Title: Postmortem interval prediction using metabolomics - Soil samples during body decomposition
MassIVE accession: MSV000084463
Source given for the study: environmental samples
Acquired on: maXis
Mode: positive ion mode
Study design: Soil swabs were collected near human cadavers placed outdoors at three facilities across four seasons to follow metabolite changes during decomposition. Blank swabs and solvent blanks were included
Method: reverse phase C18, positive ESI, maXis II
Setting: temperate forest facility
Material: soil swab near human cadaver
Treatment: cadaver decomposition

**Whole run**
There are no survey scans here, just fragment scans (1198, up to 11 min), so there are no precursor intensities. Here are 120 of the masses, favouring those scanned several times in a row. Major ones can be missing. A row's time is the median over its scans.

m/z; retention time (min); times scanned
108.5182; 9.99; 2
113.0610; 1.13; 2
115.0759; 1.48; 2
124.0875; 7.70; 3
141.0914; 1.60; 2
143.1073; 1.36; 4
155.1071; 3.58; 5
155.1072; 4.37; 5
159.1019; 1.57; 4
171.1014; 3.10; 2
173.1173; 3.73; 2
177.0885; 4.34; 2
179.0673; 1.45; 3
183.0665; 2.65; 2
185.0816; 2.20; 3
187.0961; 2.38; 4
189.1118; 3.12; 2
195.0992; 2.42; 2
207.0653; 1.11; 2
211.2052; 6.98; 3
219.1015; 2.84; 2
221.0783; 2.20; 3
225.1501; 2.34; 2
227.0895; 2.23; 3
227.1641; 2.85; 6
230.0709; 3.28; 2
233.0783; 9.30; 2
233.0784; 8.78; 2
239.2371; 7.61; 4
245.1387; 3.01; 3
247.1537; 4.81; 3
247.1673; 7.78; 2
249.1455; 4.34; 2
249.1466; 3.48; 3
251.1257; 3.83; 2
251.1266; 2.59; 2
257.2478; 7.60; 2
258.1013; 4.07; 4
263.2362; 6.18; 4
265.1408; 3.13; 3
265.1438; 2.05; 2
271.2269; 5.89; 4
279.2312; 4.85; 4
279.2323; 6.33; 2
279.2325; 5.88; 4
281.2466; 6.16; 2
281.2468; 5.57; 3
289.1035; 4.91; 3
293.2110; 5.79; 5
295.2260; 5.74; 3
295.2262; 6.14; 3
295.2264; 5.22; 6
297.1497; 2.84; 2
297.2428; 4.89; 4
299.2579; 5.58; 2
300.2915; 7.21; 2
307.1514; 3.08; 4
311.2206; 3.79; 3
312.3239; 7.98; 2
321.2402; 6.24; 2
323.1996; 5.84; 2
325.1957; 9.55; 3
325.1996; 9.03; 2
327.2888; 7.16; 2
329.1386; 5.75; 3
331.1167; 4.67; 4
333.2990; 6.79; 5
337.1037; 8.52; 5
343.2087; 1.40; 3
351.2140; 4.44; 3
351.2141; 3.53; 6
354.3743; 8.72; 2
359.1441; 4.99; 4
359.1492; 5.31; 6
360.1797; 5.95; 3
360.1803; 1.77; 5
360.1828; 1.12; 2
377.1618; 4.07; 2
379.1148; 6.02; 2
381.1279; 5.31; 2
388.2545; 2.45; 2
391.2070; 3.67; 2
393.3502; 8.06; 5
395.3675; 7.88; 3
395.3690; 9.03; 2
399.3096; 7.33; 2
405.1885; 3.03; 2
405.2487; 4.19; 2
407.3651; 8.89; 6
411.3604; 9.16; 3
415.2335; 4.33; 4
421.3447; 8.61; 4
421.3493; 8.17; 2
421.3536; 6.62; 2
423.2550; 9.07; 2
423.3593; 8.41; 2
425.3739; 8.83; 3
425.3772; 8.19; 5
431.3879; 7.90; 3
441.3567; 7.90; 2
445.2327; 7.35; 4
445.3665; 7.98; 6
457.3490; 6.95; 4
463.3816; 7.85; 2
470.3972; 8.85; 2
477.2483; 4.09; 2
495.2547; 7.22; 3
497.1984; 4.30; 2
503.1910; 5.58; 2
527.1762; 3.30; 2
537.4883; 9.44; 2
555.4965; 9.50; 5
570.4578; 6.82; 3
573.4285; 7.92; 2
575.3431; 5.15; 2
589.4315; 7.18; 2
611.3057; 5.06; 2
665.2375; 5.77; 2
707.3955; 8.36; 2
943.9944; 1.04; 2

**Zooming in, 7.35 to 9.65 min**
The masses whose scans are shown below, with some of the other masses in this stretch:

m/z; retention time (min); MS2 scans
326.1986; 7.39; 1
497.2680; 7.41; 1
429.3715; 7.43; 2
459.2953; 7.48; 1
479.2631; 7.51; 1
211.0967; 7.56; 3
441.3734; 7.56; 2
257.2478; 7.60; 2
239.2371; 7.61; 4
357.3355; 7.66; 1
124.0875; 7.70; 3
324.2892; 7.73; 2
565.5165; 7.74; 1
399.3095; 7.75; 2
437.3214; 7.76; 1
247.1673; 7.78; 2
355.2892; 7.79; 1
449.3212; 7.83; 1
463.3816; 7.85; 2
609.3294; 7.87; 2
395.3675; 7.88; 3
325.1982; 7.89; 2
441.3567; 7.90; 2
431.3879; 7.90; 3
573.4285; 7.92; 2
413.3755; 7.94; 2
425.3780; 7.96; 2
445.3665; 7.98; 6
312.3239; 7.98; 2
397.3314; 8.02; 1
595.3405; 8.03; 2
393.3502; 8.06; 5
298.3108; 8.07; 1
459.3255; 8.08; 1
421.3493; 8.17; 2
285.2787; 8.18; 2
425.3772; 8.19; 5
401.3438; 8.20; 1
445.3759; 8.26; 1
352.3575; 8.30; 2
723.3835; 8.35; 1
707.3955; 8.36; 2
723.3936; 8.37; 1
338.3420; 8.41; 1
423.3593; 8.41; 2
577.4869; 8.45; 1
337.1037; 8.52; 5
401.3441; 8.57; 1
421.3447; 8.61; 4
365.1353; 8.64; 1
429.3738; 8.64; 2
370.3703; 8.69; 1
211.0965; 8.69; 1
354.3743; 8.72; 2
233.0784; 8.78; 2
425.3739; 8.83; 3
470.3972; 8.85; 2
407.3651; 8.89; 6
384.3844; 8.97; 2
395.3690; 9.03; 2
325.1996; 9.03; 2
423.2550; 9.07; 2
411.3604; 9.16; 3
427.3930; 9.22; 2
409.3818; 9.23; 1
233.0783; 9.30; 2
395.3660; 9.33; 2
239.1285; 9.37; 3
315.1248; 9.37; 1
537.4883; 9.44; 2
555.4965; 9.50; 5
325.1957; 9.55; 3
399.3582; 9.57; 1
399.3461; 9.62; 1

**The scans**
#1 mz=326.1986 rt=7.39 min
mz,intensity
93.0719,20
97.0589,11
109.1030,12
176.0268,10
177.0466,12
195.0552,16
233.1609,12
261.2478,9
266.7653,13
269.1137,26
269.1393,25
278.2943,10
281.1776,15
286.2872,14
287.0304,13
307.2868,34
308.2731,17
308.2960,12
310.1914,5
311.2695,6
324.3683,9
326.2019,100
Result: Mass differences fit CH3NO to 281.1776. Small ions: 109.1030 C8H13+.

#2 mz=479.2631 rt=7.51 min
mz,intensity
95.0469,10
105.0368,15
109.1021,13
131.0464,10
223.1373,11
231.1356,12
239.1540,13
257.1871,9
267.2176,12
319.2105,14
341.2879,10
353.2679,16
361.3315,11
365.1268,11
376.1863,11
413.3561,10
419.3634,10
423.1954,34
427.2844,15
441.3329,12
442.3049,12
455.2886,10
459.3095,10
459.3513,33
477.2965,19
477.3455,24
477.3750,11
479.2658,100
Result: Small ions: 109.1021 C8H13+.

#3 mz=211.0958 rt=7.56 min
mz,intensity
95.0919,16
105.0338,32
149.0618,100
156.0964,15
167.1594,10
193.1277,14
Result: The ion is C11H15O4+. This scan alone may not settle the call. Some main peaks are unassigned, so the spectrum may be mixed.

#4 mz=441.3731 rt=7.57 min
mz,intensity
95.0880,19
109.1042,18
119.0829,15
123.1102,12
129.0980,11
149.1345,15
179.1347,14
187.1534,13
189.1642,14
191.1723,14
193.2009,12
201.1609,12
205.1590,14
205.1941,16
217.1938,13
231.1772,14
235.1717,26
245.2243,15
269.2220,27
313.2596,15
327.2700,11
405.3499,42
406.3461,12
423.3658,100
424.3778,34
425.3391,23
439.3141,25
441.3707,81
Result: The ion is C30H49O2+.
Possible structures (probability):
- Protopanaxatriol, CC(C)=CCCC(C)(O)C1CCC2(C)C1C(O)CC1C3(C)CCC(O)C(C)(C)C3C(O)CC12C as [M+H-2H2O]+ 0.06
- Rubiarbonol B, CC(C)C1CC(O)C2C1(C)CCC1(C)C3C(=CCC21C)C1(C)CCC(O)C(C)(C)C1CC3O as [M+H-H2O]+ 0.04
- rubiyunnanol B, CC(C)C1CC=C2C1(C)CCC1(C)C3C(=CCC21C)C1(C)CCC(O)C(C)(C)C1CC3O as [M+H]+ 0.03
- something else 0.87
Peak formulas, by exact mass:
- 189.1642 C14H21+
- 205.1590 C14H21O+
- 205.1941 C15H25+
- 217.1938 C16H25+
- 235.1717 C15H23O2+
- 245.2243 C18H29+
- 327.2700 C23H35O+
- 405.3499 C30H45+ (2 H2O lost)
- 423.3658 C30H47O+ (H2O lost)
- 425.3391 C29H45O2+ (CH4 lost)
- 441.3707 precursor

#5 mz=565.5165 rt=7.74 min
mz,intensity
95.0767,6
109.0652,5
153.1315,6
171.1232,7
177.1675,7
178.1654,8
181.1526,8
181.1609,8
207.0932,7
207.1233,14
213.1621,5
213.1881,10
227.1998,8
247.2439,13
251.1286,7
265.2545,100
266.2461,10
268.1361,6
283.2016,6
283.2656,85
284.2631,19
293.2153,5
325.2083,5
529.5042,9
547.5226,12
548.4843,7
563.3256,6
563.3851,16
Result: The ion is C36H69O4+.
Peak formulas, by exact mass:
- 109.0652 C7H9O+
- 213.1621 C16H21+
- 227.1998 C14H27O2+
- 247.2439 C18H31+
- 265.2545 C18H33O+
- 283.2656 C18H35O2+

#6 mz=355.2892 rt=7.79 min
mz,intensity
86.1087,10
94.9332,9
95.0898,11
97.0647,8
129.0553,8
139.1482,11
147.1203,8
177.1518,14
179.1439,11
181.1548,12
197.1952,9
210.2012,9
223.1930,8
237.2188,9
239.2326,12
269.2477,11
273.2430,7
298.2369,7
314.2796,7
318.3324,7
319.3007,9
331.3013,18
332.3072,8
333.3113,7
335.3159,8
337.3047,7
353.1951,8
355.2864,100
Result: Small ions: 139.1482 C10H19+.

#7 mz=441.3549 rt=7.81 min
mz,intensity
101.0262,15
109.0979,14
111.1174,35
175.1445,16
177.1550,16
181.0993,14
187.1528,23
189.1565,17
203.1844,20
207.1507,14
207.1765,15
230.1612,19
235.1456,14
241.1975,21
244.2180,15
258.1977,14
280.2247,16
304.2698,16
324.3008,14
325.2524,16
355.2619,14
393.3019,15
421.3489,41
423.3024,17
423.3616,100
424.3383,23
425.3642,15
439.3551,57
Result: Mass differences fit HF to 421.3489. Small ions: 111.1174 C8H15+.

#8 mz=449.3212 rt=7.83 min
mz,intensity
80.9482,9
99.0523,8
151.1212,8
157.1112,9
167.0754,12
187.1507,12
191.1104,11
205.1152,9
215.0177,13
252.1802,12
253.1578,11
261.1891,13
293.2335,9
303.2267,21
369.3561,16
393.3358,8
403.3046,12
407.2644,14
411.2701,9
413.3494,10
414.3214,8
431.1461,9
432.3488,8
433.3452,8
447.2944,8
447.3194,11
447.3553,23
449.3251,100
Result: Mass differences fit HCl to 413.3494, HPO3 to 369.3561.

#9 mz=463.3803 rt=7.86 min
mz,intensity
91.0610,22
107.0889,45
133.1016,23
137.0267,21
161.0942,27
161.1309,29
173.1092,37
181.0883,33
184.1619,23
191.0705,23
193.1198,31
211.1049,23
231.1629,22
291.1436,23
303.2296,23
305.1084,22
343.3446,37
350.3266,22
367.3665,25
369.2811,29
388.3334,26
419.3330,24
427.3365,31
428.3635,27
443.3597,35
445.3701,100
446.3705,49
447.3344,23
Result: Ion formula probably C29H51O4+. This scan alone may not settle the call. Some main peaks are unassigned, so the spectrum may be mixed.

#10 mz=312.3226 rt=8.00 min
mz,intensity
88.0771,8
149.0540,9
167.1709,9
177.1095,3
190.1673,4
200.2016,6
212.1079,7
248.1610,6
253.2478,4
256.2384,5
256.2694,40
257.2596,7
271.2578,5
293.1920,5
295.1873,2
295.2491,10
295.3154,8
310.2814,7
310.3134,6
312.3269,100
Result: Ion formula probably C20H42NO+. This scan alone may not settle the call.

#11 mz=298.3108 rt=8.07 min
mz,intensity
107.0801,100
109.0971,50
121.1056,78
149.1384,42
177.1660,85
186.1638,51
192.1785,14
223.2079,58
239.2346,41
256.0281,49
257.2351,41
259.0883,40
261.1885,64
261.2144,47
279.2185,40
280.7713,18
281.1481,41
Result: Unassigned.

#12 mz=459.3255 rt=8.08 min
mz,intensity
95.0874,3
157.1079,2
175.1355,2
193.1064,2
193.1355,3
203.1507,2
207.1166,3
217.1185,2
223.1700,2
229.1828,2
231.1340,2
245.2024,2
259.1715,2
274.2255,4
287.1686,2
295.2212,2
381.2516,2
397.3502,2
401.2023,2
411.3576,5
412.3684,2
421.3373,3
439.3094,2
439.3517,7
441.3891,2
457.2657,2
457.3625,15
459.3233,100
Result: Small ions: 95.0874 C7H11+.

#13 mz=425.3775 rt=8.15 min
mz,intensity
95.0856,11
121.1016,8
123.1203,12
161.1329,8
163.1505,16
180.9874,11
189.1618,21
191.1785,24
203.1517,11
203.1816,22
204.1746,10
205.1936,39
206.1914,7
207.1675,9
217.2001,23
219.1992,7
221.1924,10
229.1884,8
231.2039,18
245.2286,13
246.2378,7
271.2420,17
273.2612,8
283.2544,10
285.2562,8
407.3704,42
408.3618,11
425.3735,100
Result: The ion is C30H49O+. Likely class: Prenol lipids.
Possible structures (probability):
- Protopanaxadiol, CC(C)=CCCC(C)(O)C1CCC2(C)C1C(O)CC1C3(C)CCC(O)C(C)(C)C3CCC12C as [M+H-2H2O]+ 0.17
- Uvaol, CC1CCC2(CO)CCC3(C)C(=CCC4C5(C)CCC(O)C(C)(C)C5CCC43C)C2C1C as [M+H-H2O]+ 0.03
- something else 0.80
Peak formulas, by exact mass:
- 95.0856 C7H11+
- 121.1016 C9H13+
- 161.1329 C12H17+
- 189.1618 C14H21+
- 191.1785 C14H23+
- 203.1816 C15H23+
- 205.1936 C15H25+
- 221.1924 C15H25O+
- 245.2286 C18H29+
- 271.2420 C20H31+
- 285.2562 C21H33+
- 407.3704 C30H47+ (H2O lost)
- 425.3735 precursor

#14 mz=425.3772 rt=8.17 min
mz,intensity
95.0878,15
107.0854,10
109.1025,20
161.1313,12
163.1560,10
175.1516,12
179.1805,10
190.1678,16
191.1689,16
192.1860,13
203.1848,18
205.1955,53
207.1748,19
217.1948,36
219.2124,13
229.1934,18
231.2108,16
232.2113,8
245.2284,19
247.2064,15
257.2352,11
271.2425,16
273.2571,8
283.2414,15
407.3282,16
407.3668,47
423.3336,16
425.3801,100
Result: The ion is C30H49O+.
Peak formulas, by exact mass:
- 107.0854 C8H11+
- 109.1025 C8H13+
- 161.1313 C12H17+
- 179.1805 C13H23+
- 205.1955 C15H25+
- 207.1748 C14H23O+
- 217.1948 C16H25+
- 219.2124 C16H27+
- 229.1934 C17H25+
- 231.2108 C17H27+
- 245.2284 C18H29+
- 247.2064 C17H27O+
- 271.2425 C20H31+
- 273.2571 C20H33+
- 283.2414 C21H31+
- 407.3668 C30H47+ (H2O lost)
- 425.3801 precursor

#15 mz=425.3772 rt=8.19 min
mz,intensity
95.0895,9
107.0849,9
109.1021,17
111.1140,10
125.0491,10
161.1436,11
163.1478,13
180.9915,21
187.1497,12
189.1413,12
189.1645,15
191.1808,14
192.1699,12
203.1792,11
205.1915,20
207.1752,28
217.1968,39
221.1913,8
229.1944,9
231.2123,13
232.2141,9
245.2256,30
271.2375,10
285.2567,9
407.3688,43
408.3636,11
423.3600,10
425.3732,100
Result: The ion is C30H49O+. Likely class: Prenol lipids.
Peak formulas, by exact mass:
- 107.0849 C8H11+
- 109.1021 C8H13+
- 163.1478 C12H19+
- 187.1497 C14H19+
- 189.1645 C14H21+
- 191.1808 C14H23+
- 203.1792 C15H23+
- 207.1752 C14H23O+
- 217.1968 C16H25+
- 221.1913 C15H25O+
- 229.1944 C17H25+
- 231.2123 C17H27+
- 245.2256 C18H29+
- 285.2567 C21H33+
- 407.3688 C30H47+ (H2O lost)
- 425.3732 precursor

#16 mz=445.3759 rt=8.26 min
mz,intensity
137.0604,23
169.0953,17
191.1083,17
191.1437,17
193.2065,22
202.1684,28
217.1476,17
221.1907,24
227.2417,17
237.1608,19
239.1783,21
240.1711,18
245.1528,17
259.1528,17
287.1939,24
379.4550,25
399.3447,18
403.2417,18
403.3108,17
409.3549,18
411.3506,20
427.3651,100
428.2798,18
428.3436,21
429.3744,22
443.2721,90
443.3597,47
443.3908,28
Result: Mass differences fit H2O to 427.3651, 2 H2O to 409.3549.

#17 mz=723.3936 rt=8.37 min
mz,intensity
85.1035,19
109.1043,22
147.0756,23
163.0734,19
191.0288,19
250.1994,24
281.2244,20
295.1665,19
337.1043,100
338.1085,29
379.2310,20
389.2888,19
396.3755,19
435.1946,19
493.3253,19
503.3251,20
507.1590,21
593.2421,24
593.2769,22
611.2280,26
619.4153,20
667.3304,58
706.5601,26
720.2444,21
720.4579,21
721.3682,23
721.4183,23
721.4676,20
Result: Mass differences fit C4H8 to 667.3304.

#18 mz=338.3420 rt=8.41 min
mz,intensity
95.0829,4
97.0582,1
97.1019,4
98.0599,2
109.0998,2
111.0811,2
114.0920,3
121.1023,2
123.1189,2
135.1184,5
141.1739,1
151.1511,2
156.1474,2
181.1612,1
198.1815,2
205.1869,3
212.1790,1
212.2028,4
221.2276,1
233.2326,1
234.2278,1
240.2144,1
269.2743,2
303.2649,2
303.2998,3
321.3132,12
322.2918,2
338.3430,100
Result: Tentatively the lipid FA 22:1 amide (C22H43NO, [M+H]+).
Peak formulas, by exact mass:
- 97.1019 C7H13+
- 98.0599 C5H8NO+
- 109.0998 C8H13+
- 111.0811 C7H11O+
- 114.0920 C6H12NO+
- 121.1023 C9H13+
- 135.1184 C10H15+
- 212.2028 C13H26NO+
- 221.2276 C16H29+
- 321.3132 C22H41O+ (NH3 lost)
- 338.3430 precursor

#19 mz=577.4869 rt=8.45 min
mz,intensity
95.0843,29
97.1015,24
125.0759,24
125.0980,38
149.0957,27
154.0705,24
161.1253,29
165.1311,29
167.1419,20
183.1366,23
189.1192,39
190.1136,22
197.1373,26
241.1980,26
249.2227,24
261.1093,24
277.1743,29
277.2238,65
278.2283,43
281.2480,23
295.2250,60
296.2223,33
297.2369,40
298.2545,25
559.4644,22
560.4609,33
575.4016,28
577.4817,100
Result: Ion formula probably C36H65O5+. This scan alone may not settle the call. Some main peaks are unassigned, so the spectrum may be mixed.

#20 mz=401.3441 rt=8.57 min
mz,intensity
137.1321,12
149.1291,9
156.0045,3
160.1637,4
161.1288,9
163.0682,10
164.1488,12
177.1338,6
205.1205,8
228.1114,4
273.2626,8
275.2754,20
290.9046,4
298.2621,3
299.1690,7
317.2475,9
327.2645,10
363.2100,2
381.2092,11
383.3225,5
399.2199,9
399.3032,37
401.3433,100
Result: Ion formula probably C27H45O2+. This scan alone may not settle the call.

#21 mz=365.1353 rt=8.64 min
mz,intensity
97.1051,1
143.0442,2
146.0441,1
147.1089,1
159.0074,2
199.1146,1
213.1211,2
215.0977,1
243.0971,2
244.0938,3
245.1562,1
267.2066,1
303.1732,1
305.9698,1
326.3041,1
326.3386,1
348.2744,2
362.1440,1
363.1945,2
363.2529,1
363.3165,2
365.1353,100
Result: Ion formula probably C20H22NaO5+. Another ion of the same compound would help confirm this.

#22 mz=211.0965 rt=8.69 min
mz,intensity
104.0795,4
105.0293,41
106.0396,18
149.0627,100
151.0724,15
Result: Ion formula probably C11H15O4+. Some main peaks are unassigned, so the spectrum may be mixed.

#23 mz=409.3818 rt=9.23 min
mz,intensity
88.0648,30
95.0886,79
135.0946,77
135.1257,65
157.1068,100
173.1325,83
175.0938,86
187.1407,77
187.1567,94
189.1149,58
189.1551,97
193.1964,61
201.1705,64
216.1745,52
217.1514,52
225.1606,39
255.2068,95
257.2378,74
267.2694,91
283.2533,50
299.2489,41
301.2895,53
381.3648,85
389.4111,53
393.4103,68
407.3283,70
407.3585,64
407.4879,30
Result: Ion formula probably C30H49+. Another ion of the same compound would help confirm this. Some main peaks are unassigned, so the spectrum may be mixed.

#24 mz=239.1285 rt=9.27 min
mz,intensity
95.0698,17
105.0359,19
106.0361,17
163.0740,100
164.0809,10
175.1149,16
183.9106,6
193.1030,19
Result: Ion C13H19O4+, likely [M+H]+ of C13H18O4; structure open. Likely class: Benzene and substituted derivatives. This scan alone may not settle the call.
Possible structures for C13H18O4 [M+H]+ (probability):
- 3-(3-hydroxypropoxy)propyl benzoate, O=C(OCCCOCCCO)c1ccccc1 0.14
- 1-(2-hydroxypropoxy)propan-2-yl benzoate, CC(O)COCC(C)OC(=O)c1ccccc1 0.07
- 1-(1-hydroxypropan-2-yloxy)propan-2-yl benzoate, CC(CO)OCC(C)OC(=O)c1ccccc1 0.05
- 2-(2-hydroxypropoxy)propyl benzoate, CC(O)COC(C)COC(=O)c1ccccc1 0.05
- something else 0.69
Peak formulas, by exact mass:
- 163.0740 C10H11O2+ (C3H8O2 lost)

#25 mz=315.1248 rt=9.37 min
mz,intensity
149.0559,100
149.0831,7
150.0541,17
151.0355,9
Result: Ion formula probably C18H19O5+. This scan alone may not settle the call. Some main peaks are unassigned, so the spectrum may be mixed.

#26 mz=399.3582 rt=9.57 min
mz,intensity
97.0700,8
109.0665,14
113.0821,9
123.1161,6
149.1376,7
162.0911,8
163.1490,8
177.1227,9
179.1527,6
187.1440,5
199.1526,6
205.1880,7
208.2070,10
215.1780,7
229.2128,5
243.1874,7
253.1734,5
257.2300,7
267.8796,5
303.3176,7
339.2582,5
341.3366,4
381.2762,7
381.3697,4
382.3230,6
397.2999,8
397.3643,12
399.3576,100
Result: Small ions: 163.1490 C12H19+, 109.0665 C7H9O+.

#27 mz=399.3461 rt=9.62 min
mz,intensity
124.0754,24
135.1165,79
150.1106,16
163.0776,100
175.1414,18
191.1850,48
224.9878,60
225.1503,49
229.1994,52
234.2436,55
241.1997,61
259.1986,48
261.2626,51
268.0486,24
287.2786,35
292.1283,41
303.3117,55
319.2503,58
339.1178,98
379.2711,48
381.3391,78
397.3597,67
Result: Mass differences fit H2O to 381.3391. Small ions: 150.1106 C6H16NO3+.

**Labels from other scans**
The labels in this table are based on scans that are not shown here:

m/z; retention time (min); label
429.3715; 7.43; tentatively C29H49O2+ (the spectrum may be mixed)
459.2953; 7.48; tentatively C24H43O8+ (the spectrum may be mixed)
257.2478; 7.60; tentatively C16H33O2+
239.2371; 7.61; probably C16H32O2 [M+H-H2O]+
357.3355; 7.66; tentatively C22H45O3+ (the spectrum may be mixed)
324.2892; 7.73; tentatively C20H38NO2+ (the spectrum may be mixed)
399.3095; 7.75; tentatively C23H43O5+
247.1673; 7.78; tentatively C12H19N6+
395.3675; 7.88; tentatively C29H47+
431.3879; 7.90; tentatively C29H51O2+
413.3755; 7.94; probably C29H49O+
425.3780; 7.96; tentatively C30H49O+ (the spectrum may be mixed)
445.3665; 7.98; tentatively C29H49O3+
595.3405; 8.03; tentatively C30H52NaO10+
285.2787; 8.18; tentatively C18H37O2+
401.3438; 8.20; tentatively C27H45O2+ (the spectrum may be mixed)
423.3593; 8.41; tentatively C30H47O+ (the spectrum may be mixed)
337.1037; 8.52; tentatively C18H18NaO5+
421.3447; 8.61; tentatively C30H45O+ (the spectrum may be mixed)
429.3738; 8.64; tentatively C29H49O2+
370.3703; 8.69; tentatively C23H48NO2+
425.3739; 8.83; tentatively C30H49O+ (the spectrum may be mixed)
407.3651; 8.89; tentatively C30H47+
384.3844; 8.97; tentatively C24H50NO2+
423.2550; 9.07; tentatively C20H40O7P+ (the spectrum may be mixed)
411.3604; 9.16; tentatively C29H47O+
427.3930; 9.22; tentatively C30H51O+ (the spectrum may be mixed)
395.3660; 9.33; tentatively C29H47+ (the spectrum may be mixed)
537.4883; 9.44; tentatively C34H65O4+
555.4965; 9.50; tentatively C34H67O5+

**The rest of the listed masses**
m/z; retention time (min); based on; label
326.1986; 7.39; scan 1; unknown
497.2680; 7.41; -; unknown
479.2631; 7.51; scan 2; unknown
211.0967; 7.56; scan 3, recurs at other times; probably C11H15O4+ (the spectrum may be mixed) (perhaps background, or a peak's tail)
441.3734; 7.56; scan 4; C30H49O2+
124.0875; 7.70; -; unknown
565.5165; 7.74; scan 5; C36H69O4+
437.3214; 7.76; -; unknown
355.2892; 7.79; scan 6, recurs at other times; unknown (perhaps background, or a peak's tail)
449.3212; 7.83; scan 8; unknown
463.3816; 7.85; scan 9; tentatively C29H51O4+ (the spectrum may be mixed)
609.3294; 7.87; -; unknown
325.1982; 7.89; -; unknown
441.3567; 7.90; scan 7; unknown
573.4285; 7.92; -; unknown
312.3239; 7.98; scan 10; tentatively C20H42NO+
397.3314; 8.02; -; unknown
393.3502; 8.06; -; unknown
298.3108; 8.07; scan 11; unknown
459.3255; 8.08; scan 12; unknown
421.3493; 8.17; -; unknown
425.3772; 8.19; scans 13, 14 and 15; C30H49O+
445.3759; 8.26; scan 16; unknown
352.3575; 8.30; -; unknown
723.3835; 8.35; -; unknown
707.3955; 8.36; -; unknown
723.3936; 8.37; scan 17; unknown
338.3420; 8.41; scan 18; tentatively FA 22:1 amide, C22H43NO [M+H]+, usually a lab contaminant
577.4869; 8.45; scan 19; tentatively C36H65O5+ (the spectrum may be mixed)
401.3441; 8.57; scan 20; tentatively C27H45O2+
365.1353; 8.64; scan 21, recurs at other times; tentatively C20H22NaO5+ (perhaps background, or a peak's tail)
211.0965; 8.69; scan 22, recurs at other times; tentatively C11H15O4+ (the spectrum may be mixed) (perhaps background, or a peak's tail)
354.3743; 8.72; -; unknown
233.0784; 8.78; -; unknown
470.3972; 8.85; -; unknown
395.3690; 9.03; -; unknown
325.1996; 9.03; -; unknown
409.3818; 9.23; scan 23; tentatively C30H49+ (the spectrum may be mixed)
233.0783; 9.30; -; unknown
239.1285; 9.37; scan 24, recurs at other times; probably C13H18O4 [M+H]+ (perhaps background, or a peak's tail)
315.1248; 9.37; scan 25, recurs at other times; tentatively C18H19O5+ (the spectrum may be mixed) (perhaps background, or a peak's tail)
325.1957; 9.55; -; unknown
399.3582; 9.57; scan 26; unknown
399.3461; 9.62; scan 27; unknown